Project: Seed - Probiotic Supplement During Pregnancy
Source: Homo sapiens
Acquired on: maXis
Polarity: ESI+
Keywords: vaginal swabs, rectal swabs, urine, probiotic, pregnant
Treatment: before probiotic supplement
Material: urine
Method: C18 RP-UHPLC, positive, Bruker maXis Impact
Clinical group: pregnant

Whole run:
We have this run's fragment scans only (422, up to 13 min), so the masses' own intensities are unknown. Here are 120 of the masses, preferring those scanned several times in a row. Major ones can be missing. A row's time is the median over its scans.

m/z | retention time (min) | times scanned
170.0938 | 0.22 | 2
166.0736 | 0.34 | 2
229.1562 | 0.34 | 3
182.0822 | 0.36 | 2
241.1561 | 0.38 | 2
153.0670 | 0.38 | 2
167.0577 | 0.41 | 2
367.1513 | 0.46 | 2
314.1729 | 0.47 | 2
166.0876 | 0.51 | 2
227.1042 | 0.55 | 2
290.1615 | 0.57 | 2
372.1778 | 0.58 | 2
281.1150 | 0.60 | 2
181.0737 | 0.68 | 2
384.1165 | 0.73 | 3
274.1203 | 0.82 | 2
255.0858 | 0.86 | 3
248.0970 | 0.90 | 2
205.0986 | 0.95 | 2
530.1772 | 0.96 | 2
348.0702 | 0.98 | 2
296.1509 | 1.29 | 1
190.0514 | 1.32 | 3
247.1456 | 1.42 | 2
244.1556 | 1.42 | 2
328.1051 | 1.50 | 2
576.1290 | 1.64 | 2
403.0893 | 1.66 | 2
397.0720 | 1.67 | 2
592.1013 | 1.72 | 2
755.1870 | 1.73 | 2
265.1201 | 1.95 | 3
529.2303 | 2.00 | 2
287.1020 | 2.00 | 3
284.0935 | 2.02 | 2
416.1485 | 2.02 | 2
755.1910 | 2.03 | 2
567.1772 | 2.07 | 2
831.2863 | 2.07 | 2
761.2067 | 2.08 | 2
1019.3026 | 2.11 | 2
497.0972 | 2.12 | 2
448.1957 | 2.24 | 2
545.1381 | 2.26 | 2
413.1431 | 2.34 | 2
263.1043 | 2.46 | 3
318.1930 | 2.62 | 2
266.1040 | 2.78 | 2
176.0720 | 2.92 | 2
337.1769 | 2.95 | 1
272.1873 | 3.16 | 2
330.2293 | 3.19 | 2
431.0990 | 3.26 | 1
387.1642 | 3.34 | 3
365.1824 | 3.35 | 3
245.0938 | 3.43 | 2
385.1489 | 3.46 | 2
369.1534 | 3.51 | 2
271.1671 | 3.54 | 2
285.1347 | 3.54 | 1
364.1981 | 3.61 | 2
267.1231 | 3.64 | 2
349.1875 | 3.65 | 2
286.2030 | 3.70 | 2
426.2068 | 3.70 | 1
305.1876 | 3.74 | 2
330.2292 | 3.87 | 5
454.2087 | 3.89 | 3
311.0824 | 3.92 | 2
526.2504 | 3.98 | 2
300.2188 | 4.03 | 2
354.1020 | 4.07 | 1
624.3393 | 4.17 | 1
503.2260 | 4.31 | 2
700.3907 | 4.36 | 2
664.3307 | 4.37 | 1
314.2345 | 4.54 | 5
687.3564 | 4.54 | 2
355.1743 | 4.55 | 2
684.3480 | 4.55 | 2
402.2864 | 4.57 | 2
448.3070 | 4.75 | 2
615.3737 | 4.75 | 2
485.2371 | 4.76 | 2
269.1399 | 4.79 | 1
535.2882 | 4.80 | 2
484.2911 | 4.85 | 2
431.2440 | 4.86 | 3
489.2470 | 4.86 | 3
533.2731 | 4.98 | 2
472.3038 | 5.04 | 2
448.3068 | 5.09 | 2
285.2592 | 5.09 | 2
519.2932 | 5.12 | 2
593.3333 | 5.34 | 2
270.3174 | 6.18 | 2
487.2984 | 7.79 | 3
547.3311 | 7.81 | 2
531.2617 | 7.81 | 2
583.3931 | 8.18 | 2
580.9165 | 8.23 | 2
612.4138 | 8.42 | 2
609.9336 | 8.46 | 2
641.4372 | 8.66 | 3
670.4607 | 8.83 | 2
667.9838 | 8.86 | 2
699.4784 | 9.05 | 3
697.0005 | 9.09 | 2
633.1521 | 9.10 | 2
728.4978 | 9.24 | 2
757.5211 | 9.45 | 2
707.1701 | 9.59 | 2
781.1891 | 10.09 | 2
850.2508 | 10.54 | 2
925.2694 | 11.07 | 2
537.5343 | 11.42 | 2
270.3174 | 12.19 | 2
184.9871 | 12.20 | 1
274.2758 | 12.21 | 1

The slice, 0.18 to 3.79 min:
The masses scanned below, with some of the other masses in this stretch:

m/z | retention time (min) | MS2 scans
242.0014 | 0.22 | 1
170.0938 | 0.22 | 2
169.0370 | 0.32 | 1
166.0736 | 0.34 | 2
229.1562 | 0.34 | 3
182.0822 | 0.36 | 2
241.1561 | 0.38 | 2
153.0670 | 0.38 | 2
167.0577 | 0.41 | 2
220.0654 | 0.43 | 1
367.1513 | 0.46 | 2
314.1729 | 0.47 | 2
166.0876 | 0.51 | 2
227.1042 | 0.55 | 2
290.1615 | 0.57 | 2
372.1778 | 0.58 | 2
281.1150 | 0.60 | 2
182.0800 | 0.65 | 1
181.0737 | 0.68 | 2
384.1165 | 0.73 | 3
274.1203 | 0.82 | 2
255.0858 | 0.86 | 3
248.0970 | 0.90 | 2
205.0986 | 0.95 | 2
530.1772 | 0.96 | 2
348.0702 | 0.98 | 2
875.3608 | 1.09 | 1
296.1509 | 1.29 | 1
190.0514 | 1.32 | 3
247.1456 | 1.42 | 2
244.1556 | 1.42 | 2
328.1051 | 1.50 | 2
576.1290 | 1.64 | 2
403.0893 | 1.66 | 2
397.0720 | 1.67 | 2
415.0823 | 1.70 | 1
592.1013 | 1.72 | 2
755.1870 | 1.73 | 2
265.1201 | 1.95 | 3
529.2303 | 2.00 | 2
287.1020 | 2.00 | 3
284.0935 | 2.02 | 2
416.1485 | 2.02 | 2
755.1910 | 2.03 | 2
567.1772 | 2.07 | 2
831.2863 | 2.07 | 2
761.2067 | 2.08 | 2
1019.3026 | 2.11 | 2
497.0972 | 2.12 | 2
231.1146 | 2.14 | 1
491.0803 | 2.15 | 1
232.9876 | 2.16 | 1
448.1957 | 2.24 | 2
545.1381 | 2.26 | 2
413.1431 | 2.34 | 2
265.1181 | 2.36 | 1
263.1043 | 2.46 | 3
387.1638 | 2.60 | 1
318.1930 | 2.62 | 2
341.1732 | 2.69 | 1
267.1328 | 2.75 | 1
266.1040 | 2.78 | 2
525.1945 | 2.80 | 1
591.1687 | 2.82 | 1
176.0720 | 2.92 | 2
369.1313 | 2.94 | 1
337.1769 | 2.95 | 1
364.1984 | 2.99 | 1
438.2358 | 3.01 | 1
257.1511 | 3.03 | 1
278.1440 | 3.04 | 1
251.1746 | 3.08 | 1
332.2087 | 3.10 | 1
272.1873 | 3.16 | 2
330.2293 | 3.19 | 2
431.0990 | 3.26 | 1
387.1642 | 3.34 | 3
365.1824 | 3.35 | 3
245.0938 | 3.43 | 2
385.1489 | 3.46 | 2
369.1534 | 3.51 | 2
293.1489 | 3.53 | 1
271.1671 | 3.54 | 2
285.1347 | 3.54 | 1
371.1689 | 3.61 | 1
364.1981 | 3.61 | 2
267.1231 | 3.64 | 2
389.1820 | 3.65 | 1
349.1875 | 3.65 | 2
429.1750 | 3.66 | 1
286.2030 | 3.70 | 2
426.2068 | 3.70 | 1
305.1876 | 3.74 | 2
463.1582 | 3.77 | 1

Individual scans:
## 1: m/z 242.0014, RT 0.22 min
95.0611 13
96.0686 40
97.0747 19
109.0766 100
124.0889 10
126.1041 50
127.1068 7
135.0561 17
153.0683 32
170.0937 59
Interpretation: Likely inorganic or metal-containing ion. A better scan would help confirm this.

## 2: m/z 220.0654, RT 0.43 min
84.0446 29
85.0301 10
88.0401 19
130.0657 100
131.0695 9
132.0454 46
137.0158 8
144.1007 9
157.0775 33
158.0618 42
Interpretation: Ion formula C8H14NO4S+; adduct and structure open. A better scan would help confirm this.

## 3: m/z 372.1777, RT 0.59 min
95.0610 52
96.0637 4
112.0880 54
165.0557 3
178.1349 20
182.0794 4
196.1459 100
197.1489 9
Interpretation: Precursor loses C6H8O6 to 196.1459. By mass alone: 95.0610 C5H7N2+. No confident formula. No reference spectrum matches.

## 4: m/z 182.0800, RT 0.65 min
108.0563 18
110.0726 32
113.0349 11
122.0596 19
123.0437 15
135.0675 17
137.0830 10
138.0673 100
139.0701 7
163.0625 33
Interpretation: Ion formula C7H13NNaO3+; adduct and structure open. Another ion of the same compound would help confirm this.

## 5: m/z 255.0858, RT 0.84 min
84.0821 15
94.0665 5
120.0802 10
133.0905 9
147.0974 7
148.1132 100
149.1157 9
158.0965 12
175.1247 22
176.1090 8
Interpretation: By mass alone: 84.0821 C5H10N+. No confident formula. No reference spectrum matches.

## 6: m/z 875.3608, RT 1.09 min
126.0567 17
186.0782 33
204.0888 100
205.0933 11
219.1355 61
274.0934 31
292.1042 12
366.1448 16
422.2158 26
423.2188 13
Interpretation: Ion formula probably C34H59N4O22+.
Assigned peaks:
  126.0567: C6H8NO2+
  186.0782: C8H12NO4+
  204.0888: C8H14NO5+
  219.1355: C9H19N2O4+
  274.0934: C11H16NO7+
  292.1042: C11H18NO8+

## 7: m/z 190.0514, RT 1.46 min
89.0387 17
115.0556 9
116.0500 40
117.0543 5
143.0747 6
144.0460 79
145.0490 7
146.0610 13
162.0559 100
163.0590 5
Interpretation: Likely Kynurenic acid, O=C(O)c1cc(=O)c2ccccc2[nH]1 (C10H7NO3, [M+H]+). Class: Quinolines and derivatives.
Candidates for C10H7NO3 [M+H]+, with the chance of each:
  Kynurenic acid, O=C(O)c1cc(=O)c2ccccc2[nH]1, p=0.76
  8-hydroxy-2-quinolinecarboxylic acid, O=C(O)c1ccc2cccc(O)c2n1, p=0.05
  not listed, p=0.19
Assigned peaks:
  89.0387: C7H5+
  115.0556: C9H7+ (CHNO3 lost)
  116.0500: C8H6N+ (C2H2O3 lost)
  144.0460: C9H6NO+ (CH2O2 lost)
  146.0610: C9H8NO+ (CO2 lost)
  162.0559: C9H8NO2+ (CO lost)

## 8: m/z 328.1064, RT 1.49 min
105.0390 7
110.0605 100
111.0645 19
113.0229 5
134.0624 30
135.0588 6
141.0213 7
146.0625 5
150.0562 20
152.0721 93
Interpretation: [M+H]+ of C14H17NO8; a weak lead is CC(=O)Nc1ccccc1OC1OC(C(=O)O)C(O)C(O)C1O or something close to it. Class: Organooxygen compounds.
Candidates for C14H17NO8 [M+H]+, with the chance of each:
  CC(=O)Nc1ccccc1OC1OC(C(=O)O)C(O)C(O)C1O, p=0.49
  Acetaminophen glucuronide, CC(=O)Nc1ccc(OC2OC(C(=O)O)C(O)C(O)C2O)cc1, p=0.11
  CC(=O)Nc1ccc(OC(=O)C2OC(O)C(O)C(O)C2O)cc1, p=0.04
  not listed, p=0.36
Assigned peaks:
  110.0605: C6H8NO+
  150.0562: C8H8NO2+
  152.0721: C8H10NO2+

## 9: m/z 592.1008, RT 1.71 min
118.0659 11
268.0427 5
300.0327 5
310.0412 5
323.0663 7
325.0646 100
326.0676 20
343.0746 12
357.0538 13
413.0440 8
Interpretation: Formula candidates: C22H26NO16S+, score 0.83. Under C22H26NO16S+: peaks explained: 323.0663 C8H19O11S+, 118.0659 C8H8N+. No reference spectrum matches.

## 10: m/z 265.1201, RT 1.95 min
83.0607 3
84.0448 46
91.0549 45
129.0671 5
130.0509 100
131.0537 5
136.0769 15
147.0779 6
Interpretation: Phenylacetylglutamine, C13H16N2O4, [M+H]+, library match (level 2). SMILES NC(=O)CCC(NC(=O)Cc1ccccc1)C(=O)O. (Organic acids and derivatives > Carboxylic acids and derivatives).
Assigned peaks:
  83.0607: C4H7N2+
  84.0448: C4H6NO+
  91.0549: C7H7+ benzyl/tropylium
  129.0671: C5H9N2O2+
  130.0509: C5H8NO3+
  136.0769: C8H10NO+
  147.0779: C5H11N2O3+

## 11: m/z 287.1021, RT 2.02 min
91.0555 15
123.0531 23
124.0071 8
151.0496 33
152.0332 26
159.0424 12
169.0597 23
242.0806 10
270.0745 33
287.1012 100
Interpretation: Elutes with scan 10, and together they fit one molecule, C13H16N2O4, as [M+H]+ there and [M+Na]+ here. Best structure, with high confidence: Phenylacetylglutamine, NC(=O)CCC(NC(=O)Cc1ccccc1)C(=O)O (C13H16N2O4, [M+Na]+). Class: Carboxylic acids and derivatives.
Candidates for C13H16N2O4 [M+Na]+, with the chance of each:
  Phenylacetylglutamine, NC(=O)CCC(NC(=O)Cc1ccccc1)C(=O)O, p=0.94
  not listed, p=0.06
Assigned peaks:
  91.0555: C7H7+ benzyl/tropylium
  123.0531: C4H8N2NaO+
  151.0496: C5H8N2NaO2+
  152.0332: C5H7NNaO3+
  159.0424: C8H8NaO2+
  169.0597: C5H10N2NaO3+
  242.0806: C12H13NNaO3+ (CH3NO lost)
  270.0745: C13H13NNaO4+ (NH3 lost)
  287.1012: C13H16N2NaO4+ precursor

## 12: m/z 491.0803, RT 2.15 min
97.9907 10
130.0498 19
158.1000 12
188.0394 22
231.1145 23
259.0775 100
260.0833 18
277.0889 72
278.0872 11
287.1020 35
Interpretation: By mass alone: 130.0498 C5H8NO3+. Formula candidates: C18H23N2O10S2+, score 0.14. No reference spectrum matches.

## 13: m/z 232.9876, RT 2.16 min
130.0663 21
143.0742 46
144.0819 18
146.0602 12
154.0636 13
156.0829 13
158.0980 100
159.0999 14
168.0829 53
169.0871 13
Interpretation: No confident formula. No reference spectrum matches.

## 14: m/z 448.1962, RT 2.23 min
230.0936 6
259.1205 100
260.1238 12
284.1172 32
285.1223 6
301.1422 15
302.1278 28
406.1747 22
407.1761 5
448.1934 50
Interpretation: Formula candidates: C19H34N3O5S2+, score 0.33. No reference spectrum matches.

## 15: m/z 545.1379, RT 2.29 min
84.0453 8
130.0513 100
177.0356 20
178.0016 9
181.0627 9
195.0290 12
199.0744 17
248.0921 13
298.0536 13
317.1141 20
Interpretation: C21H29N4O9S2+; most likely C21H28N4O9S2 as [M+H]+. No structure assigned. Class: Carboxylic acids and derivatives.
Candidates for C21H28N4O9S2 [M+H]+, with the chance of each:
  NC(CSSCC(NC(=O)CCC(NC(=O)Cc1ccccc1)C(=O)O)C(=O)NCC(=O)O)C(=O)O (in silico), p=0.20
  not listed, p=0.80
Assigned peaks:
  84.0453: C4H6NO+
  130.0513: C5H8NO3+
  181.0627: C8H9N2O3+
  199.0744: C11H9N3O+•

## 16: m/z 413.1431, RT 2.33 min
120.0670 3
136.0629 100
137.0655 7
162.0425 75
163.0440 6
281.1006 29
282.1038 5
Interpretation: Level 2: N6-Threonylcarbamoyladenosine | C15H20N6O8 | [M+H]+ | CC(O)C(NC(=O)Nc1ncnc2c1ncn2C1OC(CO)C(O)C1O)C(=O)O. Compound class: Nucleosides, nucleotides, and analogues > Purine nucleosides.
Assigned peaks:
  120.0670: C4H10NO3+
  136.0629: C5H6N5+ protonated adenine
  162.0425: C6H4N5O+
  281.1006: C10H13N6O4+

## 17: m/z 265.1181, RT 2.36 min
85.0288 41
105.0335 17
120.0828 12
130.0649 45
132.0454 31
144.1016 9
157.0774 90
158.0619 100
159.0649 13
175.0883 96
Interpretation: Ion formula probably C11H18N2NaO4+. Another ion of the same compound would help confirm this.
Assigned peaks:
  85.0288: C4H5O2+
  105.0335: C7H5O+
  132.0454: C8H6NO+
  157.0774: C10H9N2+
  158.0619: C10H8NO+
  175.0883: C10H11N2O+

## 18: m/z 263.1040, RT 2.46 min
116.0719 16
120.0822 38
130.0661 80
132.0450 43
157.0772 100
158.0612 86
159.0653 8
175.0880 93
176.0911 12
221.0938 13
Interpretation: C13H15N2O4+; most likely C13H14N2O4 as [M+H]+. No structure assigned.
Assigned peaks:
  116.0719: C5H10NO2+
  120.0822: C8H10N+
  130.0661: C9H8N+
  132.0450: C8H6NO+
  157.0772: C10H9N2+
  158.0612: C10H8NO+
  175.0880: C10H11N2O+ (C3H4O3 lost)
  221.0938: C11H13N2O3+ (C2H2O lost)

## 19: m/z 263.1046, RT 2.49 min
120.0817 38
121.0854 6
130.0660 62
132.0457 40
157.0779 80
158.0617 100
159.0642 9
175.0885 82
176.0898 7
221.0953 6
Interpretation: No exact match. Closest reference: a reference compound, CC(=O)NC(Cc1c[nH]c2ccccc(=O)c12)C(=O)O ([M+H]+ 275.1026), shifted by -12.0000 (-C). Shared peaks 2, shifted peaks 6. Ion C13H15N2O4+, neutral C13H14N2O4. The formula is firmer than the structure.
Assigned peaks:
  120.0817: C8H10N+
  130.0660: C9H8N+
  157.0779: C10H9N2+
  158.0617: C10H8NO+
  175.0885: C10H11N2O+ (C3H4O3 lost)

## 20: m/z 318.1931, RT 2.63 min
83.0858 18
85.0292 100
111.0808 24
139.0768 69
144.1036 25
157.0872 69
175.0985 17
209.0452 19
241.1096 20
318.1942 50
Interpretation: Fragments are those of a acylcarnitine. Mass fits CAR 8:1;O2, C15H27NO6, as [M+H]+. The places of the oxygens and of any double bond are not determined.
Assigned peaks:
  83.0858: C6H11+
  85.0292: C4H5O2+
  111.0808: C7H11O+
  139.0768: C8H11O2+
  144.1036: C7H14NO2+
  157.0872: C8H13O3+
  175.0985: C8H15O4+
  241.1096: C12H17O5+
  318.1942: C15H28NO6+ precursor

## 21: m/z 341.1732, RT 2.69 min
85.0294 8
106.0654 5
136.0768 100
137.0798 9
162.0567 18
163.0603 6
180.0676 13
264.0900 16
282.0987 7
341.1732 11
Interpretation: By mass alone: 136.0768 C8H10NO+, 106.0654 C7H8N+, 85.0294 C4H5O2+. Often a marker: 136.0768 (tyrosine immonium); isomers are possible. No confident formula. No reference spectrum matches.

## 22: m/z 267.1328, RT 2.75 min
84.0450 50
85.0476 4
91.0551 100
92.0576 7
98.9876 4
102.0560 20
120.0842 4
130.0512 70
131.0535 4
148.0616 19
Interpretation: Ion formula probably C11H20N2NaO4+. A better scan would help confirm this.
Assigned peaks:
  84.0450: C4H6NO+
  91.0551: C7H7+
  102.0560: C4H8NO2+
  130.0512: C5H8NO3+
  148.0616: C5H10NO4+

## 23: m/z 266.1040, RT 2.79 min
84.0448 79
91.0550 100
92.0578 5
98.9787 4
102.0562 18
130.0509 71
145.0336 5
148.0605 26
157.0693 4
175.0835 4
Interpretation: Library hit: N-Phenylacetylglutamic acid; C13H15NO5; [M+H]+; c1cccc(CC(=O)NC(CCC(=O)O)C(=O)O)c1. (Organic acids and derivatives > Carboxylic acids and derivatives).
Assigned peaks:
  84.0448: C4H6NO+
  91.0550: C7H7+ benzyl/tropylium
  102.0562: C4H8NO2+
  130.0509: C5H8NO3+
  148.0605: C5H10NO4+

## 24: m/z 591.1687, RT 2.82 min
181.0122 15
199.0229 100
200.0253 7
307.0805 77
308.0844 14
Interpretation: Ion formula probably C26H32NaO14+. Class: Organooxygen compounds.
Assigned peaks:
  181.0122: C6H6NaO5+
  199.0229: C6H8NaO6+
  307.0805: C13H16NaO7+

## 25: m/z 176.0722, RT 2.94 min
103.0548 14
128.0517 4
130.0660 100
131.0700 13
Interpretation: C10H10NO2+; most likely C10H9NO2 as [M+H]+. No structure assigned. Class: Indoles and derivatives.
Candidates for C10H9NO2 [M+H]+, with the chance of each:
  Indole-3-acetic acid, O=C(O)Cc1c[nH]c2ccccc12, p=0.38
  not listed, p=0.62
Assigned peaks:
  103.0548: C8H7+ (C2H3NO2 lost)
  130.0660: C9H8N+ (CH2O2 lost)

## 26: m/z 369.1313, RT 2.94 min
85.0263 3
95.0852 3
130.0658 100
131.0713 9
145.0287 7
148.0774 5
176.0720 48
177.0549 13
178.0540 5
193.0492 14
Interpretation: C16H21N2O8+; most likely C16H17NO8 as [M+NH4]+. No structure assigned.
Candidates for C16H17NO8 [M+NH4]+, with the chance of each:
  Indolylacetylglucuronide, O=C(Cc1c[nH]c2ccccc12)OC1OC(C(=O)O)C(O)C(O)C1O, p=0.13
  O=C(O)Cc1cn(C2OC(C(=O)O)C(O)C(O)C2O)c2ccccc12 (in silico), p=0.04
  not listed, p=0.83
Assigned peaks:
  130.0658: C9H8N+
  145.0287: C9H5O2+
  148.0774: C9H10NO+
  176.0720: C10H10NO2+
  177.0549: C10H9O3+

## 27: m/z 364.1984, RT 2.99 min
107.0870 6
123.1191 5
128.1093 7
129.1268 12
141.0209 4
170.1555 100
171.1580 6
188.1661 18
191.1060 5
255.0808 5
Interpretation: Ion formula probably C16H30NO8+. A better scan would help confirm this.
Assigned peaks:
  107.0870: C8H11+
  170.1555: C10H20NO+
  188.1661: C10H22NO2+

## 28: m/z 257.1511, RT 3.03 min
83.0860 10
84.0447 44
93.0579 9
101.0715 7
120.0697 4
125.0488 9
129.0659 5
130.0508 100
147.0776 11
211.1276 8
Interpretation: C12H21N2O4+; most likely C12H20N2O4 as [M+H]+. No structure assigned. Class: Carboxylic acids and derivatives.
Candidates for C12H20N2O4 [M+H]+, with the chance of each:
  N(2)-[(2E)-3-methylhex-2-enoyl]-glutamine, CCCC(C)=CC(=O)NC(CCC(N)=O)C(=O)O, p=0.17
  5-amino-2-(hept-2-enoylamino)-5-oxopentanoic acid, CCCCC=CC(=O)NC(CCC(N)=O)C(=O)O (in silico), p=0.06
  not listed, p=0.77
Assigned peaks:
  83.0860: C6H11+
  84.0447: C4H6NO+
  101.0715: C4H9N2O+
  129.0659: C5H9N2O2+
  130.0508: C5H8NO3+
  147.0776: C5H11N2O3+

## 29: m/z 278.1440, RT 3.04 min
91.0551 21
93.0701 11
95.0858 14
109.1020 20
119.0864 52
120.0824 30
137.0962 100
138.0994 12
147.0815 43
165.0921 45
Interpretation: Ion formula probably C12H24NO4S+.
Assigned peaks:
  91.0551: C7H7+
  93.0701: C7H9+
  95.0858: C7H11+
  109.1020: C8H13+
  119.0864: C9H11+
  137.0962: C9H13O+
  147.0815: C10H11O+
  165.0921: C10H13O2+

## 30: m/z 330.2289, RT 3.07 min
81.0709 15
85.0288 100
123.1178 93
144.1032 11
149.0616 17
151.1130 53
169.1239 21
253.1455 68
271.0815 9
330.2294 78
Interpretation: acylcarnitine; CAR 10:1;O; C17H31NO5; [M+H]+.
Assigned peaks:
  81.0709: C6H9+
  85.0288: C4H5O2+
  123.1178: C9H15+
  144.1032: C7H14NO2+
  149.0616: C9H9O2+
  151.1130: C10H15O+
  169.1239: C10H17O2+
  253.1455: C14H21O4+
  330.2294: C17H32NO5+ precursor

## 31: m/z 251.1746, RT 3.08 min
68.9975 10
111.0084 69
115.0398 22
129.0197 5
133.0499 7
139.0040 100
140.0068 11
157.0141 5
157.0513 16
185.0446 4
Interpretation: Ion formula C12H24N2NaO2+; adduct and structure open. Another ion of the same compound would help confirm this. Some main peaks are unassigned, so the spectrum may be mixed.

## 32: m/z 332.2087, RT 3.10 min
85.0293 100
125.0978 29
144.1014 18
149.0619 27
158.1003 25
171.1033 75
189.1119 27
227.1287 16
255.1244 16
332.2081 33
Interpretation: Tentatively the lipid CAR 9:1;O2 (C16H29NO6, [M+H]+).
Assigned peaks:
  85.0293: C4H5O2+
  125.0978: C8H13O+
  171.1033: C9H15O3+
  227.1287: C12H19O4+
  255.1244: C13H19O5+
  332.2081: C16H30NO6+ precursor

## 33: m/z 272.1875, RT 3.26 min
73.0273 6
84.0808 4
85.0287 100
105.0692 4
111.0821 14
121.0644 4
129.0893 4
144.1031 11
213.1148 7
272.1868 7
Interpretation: [M+H]+ of CAR 7:1, C14H25NO4 (rule-based lipid annotation).
Assigned peaks:
  85.0287: C4H5O2+
  111.0821: C7H11O+
  144.1031: C7H14NO2+
  272.1868: C14H26NO4+ precursor

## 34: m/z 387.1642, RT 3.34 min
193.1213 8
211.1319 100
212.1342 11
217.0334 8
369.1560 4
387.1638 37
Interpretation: C16H28NaO9+; most likely C16H28O9 as [M+Na]+. No structure assigned.
Assigned peaks:
  193.1213: C10H18NaO2+
  211.1319: C10H20NaO3+
  217.0334: C6H10NaO7+
  387.1638: C16H28NaO9+ precursor

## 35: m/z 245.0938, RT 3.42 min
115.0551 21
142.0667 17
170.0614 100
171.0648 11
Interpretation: C13H13N2O3+; most likely C13H12N2O3 as [M+H]+. No structure assigned. Class: Carboxylic acids and derivatives.
Assigned peaks:
  115.0551: C9H7+
  142.0667: C10H8N+
  170.0614: C11H8NO+ (C2H5NO2 lost)

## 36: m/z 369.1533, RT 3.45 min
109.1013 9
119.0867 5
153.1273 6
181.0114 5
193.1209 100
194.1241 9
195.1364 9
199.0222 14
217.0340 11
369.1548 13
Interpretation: C16H26NaO8+; most likely C16H26O8 as [M+Na]+. No structure assigned.
Assigned peaks:
  109.1013: C8H13+
  119.0867: C9H11+
  181.0114: C6H6NaO5+
  193.1209: C10H18NaO2+
  195.1364: C10H20NaO2+
  199.0222: C6H8NaO6+
  217.0340: C6H10NaO7+
  369.1548: C16H26NaO8+ precursor

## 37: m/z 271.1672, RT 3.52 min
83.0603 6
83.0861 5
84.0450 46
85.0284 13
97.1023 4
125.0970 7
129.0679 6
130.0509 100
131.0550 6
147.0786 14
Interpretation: C13H23N2O4+; most likely C13H22N2O4 as [M+H]+. No structure assigned. Class: Carboxylic acids and derivatives.
Assigned peaks:
  83.0603: C4H7N2+
  83.0861: C6H11+
  84.0450: C4H6NO+
  85.0284: C4H5O2+
  97.1023: C7H13+
  125.0970: C8H13O+
  130.0509: C5H8NO3+

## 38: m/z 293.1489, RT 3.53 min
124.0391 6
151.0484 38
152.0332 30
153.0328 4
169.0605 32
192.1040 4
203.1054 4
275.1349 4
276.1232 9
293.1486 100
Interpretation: Appears at about the same time as scan 37, and the two masses fit one molecule, C13H22N2O4, as [M+H]+ there and [M+Na]+ here. Tentatively the lipid FA 8:1 amide of glutamine (C13H22N2O4, [M+Na]+).
Assigned peaks:
  151.0484: C5H8N2NaO2+
  152.0332: C5H7NNaO3+
  169.0605: C5H10N2NaO3+
  192.1040: C11H14NO2+
  203.1054: C11H16NaO2+ (C2H6N2O2 lost)
  276.1232: C13H19NNaO4+ (NH3 lost)
  293.1486: C13H22N2NaO4+ precursor

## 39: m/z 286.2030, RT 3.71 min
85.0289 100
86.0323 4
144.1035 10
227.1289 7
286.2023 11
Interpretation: Fragments are those of a acylcarnitine. Mass fits CAR 8:1, C15H27NO4, as [M+H]+.
Assigned peaks:
  85.0289: C4H5O2+
  144.1035: C7H14NO2+
  227.1289: C12H19O4+ (C3H9N lost)
  286.2023: C15H28NO4+ precursor

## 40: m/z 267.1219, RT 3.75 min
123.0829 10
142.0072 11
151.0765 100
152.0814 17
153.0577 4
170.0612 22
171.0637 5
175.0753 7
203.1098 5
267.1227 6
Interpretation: C12H20NaO5+; most likely C12H20O5 as [M+Na]+. No structure assigned. Another ion of the same compound would help confirm this.
Assigned peaks:
  151.0765: C9H11O2+
  267.1227: C12H20NaO5+ precursor

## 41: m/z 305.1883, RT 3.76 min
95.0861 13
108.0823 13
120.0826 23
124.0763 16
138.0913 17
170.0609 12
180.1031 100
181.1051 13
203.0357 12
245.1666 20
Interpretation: Ion formula C17H25N2O3+; adduct and structure open.
Assigned peaks:
  95.0861: C7H11+
  108.0823: C7H10N+
  124.0763: C7H10NO+
  138.0913: C8H12NO+
  180.1031: C10H14NO2+
  245.1666: C15H21N2O+ (C2H4O2 lost)

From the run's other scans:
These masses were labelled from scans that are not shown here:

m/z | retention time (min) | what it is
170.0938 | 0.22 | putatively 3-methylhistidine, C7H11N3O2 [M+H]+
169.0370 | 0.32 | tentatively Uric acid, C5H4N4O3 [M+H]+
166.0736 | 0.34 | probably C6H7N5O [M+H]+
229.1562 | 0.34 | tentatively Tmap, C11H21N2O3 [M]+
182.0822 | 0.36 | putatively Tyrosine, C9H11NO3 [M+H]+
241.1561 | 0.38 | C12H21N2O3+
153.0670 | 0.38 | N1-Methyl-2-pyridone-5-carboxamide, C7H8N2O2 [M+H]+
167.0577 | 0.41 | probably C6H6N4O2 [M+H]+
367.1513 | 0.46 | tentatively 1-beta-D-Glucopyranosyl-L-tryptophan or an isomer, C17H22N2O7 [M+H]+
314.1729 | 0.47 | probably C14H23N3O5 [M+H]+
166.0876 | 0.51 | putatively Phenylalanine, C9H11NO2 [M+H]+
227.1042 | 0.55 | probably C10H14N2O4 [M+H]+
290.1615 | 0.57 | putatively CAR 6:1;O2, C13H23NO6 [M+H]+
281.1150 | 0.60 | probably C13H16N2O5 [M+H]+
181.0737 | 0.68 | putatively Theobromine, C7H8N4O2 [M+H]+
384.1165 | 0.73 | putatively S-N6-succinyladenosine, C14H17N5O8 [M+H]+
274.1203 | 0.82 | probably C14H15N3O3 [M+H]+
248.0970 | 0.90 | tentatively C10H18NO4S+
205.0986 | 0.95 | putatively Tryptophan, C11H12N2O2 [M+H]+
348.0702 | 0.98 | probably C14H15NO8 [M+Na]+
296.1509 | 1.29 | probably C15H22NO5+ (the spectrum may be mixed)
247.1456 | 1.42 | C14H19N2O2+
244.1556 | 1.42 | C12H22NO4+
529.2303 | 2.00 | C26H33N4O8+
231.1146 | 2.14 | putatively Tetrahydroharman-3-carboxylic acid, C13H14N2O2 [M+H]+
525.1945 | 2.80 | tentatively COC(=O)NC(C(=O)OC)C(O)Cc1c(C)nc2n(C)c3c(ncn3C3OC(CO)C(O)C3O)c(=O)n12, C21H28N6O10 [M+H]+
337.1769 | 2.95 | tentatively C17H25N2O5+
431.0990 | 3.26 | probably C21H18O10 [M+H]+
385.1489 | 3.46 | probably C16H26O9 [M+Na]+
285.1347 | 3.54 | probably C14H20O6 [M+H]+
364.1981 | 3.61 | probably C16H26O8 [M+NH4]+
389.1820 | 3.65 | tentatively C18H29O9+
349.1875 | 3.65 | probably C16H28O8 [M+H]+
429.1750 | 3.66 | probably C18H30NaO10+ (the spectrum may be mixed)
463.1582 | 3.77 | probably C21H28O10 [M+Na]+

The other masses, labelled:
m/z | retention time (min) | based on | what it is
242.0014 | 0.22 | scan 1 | probably an inorganic or metal-containing ion
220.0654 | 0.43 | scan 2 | probably C8H14NO4S+
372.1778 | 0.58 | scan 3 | unknown
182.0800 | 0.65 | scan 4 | probably C7H13NNaO3+
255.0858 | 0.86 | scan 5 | unknown
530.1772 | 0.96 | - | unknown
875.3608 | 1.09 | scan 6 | tentatively C34H59N4O22+
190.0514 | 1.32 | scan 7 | likely Kynurenic acid, C10H7NO3 [M+H]+
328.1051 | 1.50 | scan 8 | tentatively CC(=O)Nc1ccccc1OC1OC(C(=O)O)C(O)C(O)C1O or an isomer, C14H17NO8 [M+H]+
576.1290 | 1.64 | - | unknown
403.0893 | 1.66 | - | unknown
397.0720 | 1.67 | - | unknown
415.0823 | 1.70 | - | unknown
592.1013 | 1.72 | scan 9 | unknown
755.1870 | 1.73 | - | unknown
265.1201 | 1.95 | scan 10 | putatively Phenylacetylglutamine, C13H16N2O4 [M+H]+
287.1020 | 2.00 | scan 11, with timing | probably [M+Na]+ of the molecule that gives 265.1201 (putatively Phenylacetylglutamine)
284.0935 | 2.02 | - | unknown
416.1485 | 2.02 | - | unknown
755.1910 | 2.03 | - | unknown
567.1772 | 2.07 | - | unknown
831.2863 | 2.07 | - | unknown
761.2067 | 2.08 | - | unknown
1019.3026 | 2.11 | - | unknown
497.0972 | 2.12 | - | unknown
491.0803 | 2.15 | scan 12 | unknown
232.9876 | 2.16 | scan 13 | unknown
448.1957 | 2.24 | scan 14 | unknown
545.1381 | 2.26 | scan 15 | probably C21H28N4O9S2 [M+H]+
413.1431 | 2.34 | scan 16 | putatively N6-Threonylcarbamoyladenosine, C15H20N6O8 [M+H]+
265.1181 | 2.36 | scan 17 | tentatively C11H18N2NaO4+
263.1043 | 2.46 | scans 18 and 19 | probably C13H14N2O4 [M+H]+
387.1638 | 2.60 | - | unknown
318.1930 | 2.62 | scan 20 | CAR 8:1;O2, C15H27NO6 [M+H]+
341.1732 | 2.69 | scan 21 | unknown
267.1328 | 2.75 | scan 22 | tentatively C11H20N2NaO4+
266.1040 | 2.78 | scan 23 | putatively N-Phenylacetylglutamic acid, C13H15NO5 [M+H]+
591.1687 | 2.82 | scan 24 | tentatively C26H32NaO14+
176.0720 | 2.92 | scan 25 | probably C10H9NO2 [M+H]+
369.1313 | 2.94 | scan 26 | probably C16H17NO8 [M+NH4]+
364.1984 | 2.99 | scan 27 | tentatively C16H30NO8+
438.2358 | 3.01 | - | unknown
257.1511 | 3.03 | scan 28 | probably C12H20N2O4 [M+H]+
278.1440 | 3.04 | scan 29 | tentatively C12H24NO4S+
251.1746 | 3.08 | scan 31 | probably C12H24N2NaO2+ (the spectrum may be mixed)
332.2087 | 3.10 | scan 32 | tentatively CAR 9:1;O2, C16H29NO6 [M+H]+
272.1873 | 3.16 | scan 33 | CAR 7:1, C14H25NO4 [M+H]+
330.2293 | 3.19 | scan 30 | CAR 10:1;O, C17H31NO5 [M+H]+
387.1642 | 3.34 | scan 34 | probably C16H28O9 [M+Na]+
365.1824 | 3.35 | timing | probably [M+H]+ of the molecule that gives 387.1642 (C16H28O9)
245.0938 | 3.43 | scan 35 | probably C13H12N2O3 [M+H]+
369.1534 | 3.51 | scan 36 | probably C16H26O8 [M+Na]+
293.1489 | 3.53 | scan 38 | tentatively FA 8:1 amide of glutamine, C13H22N2O4 [M+Na]+
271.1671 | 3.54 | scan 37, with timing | probably [M+H]+ of the molecule that gives 293.1489 (tentatively FA 8:1 amide of glutamine)
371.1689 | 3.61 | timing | probably [M+Na]+ of the molecule that gives 349.1875 (C16H28O8)
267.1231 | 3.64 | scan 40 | probably C12H20O5 [M+Na]+
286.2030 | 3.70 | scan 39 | CAR 8:1, C15H27NO4 [M+H]+
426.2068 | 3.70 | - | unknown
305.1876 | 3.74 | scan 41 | C17H25N2O3+

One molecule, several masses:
- At 1.95 min, 2 masses probably come from one molecule, putatively Phenylacetylglutamine (C13H16N2O4): 265.1201 [M+H]+ and 287.1020 [M+Na]+.
- At 3.34 min, 2 masses probably come from one molecule, C16H28O9: 387.1642 [M+Na]+ and 365.1824 [M+H]+.
- At 3.53 min, 2 masses probably come from one molecule, tentatively FA 8:1 amide of glutamine (C13H22N2O4): 293.1489 [M+Na]+ and 271.1671 [M+H]+.
- At 3.65 min, 2 masses probably come from one molecule, C16H28O8: 349.1875 [M+H]+ and 371.1689 [M+Na]+.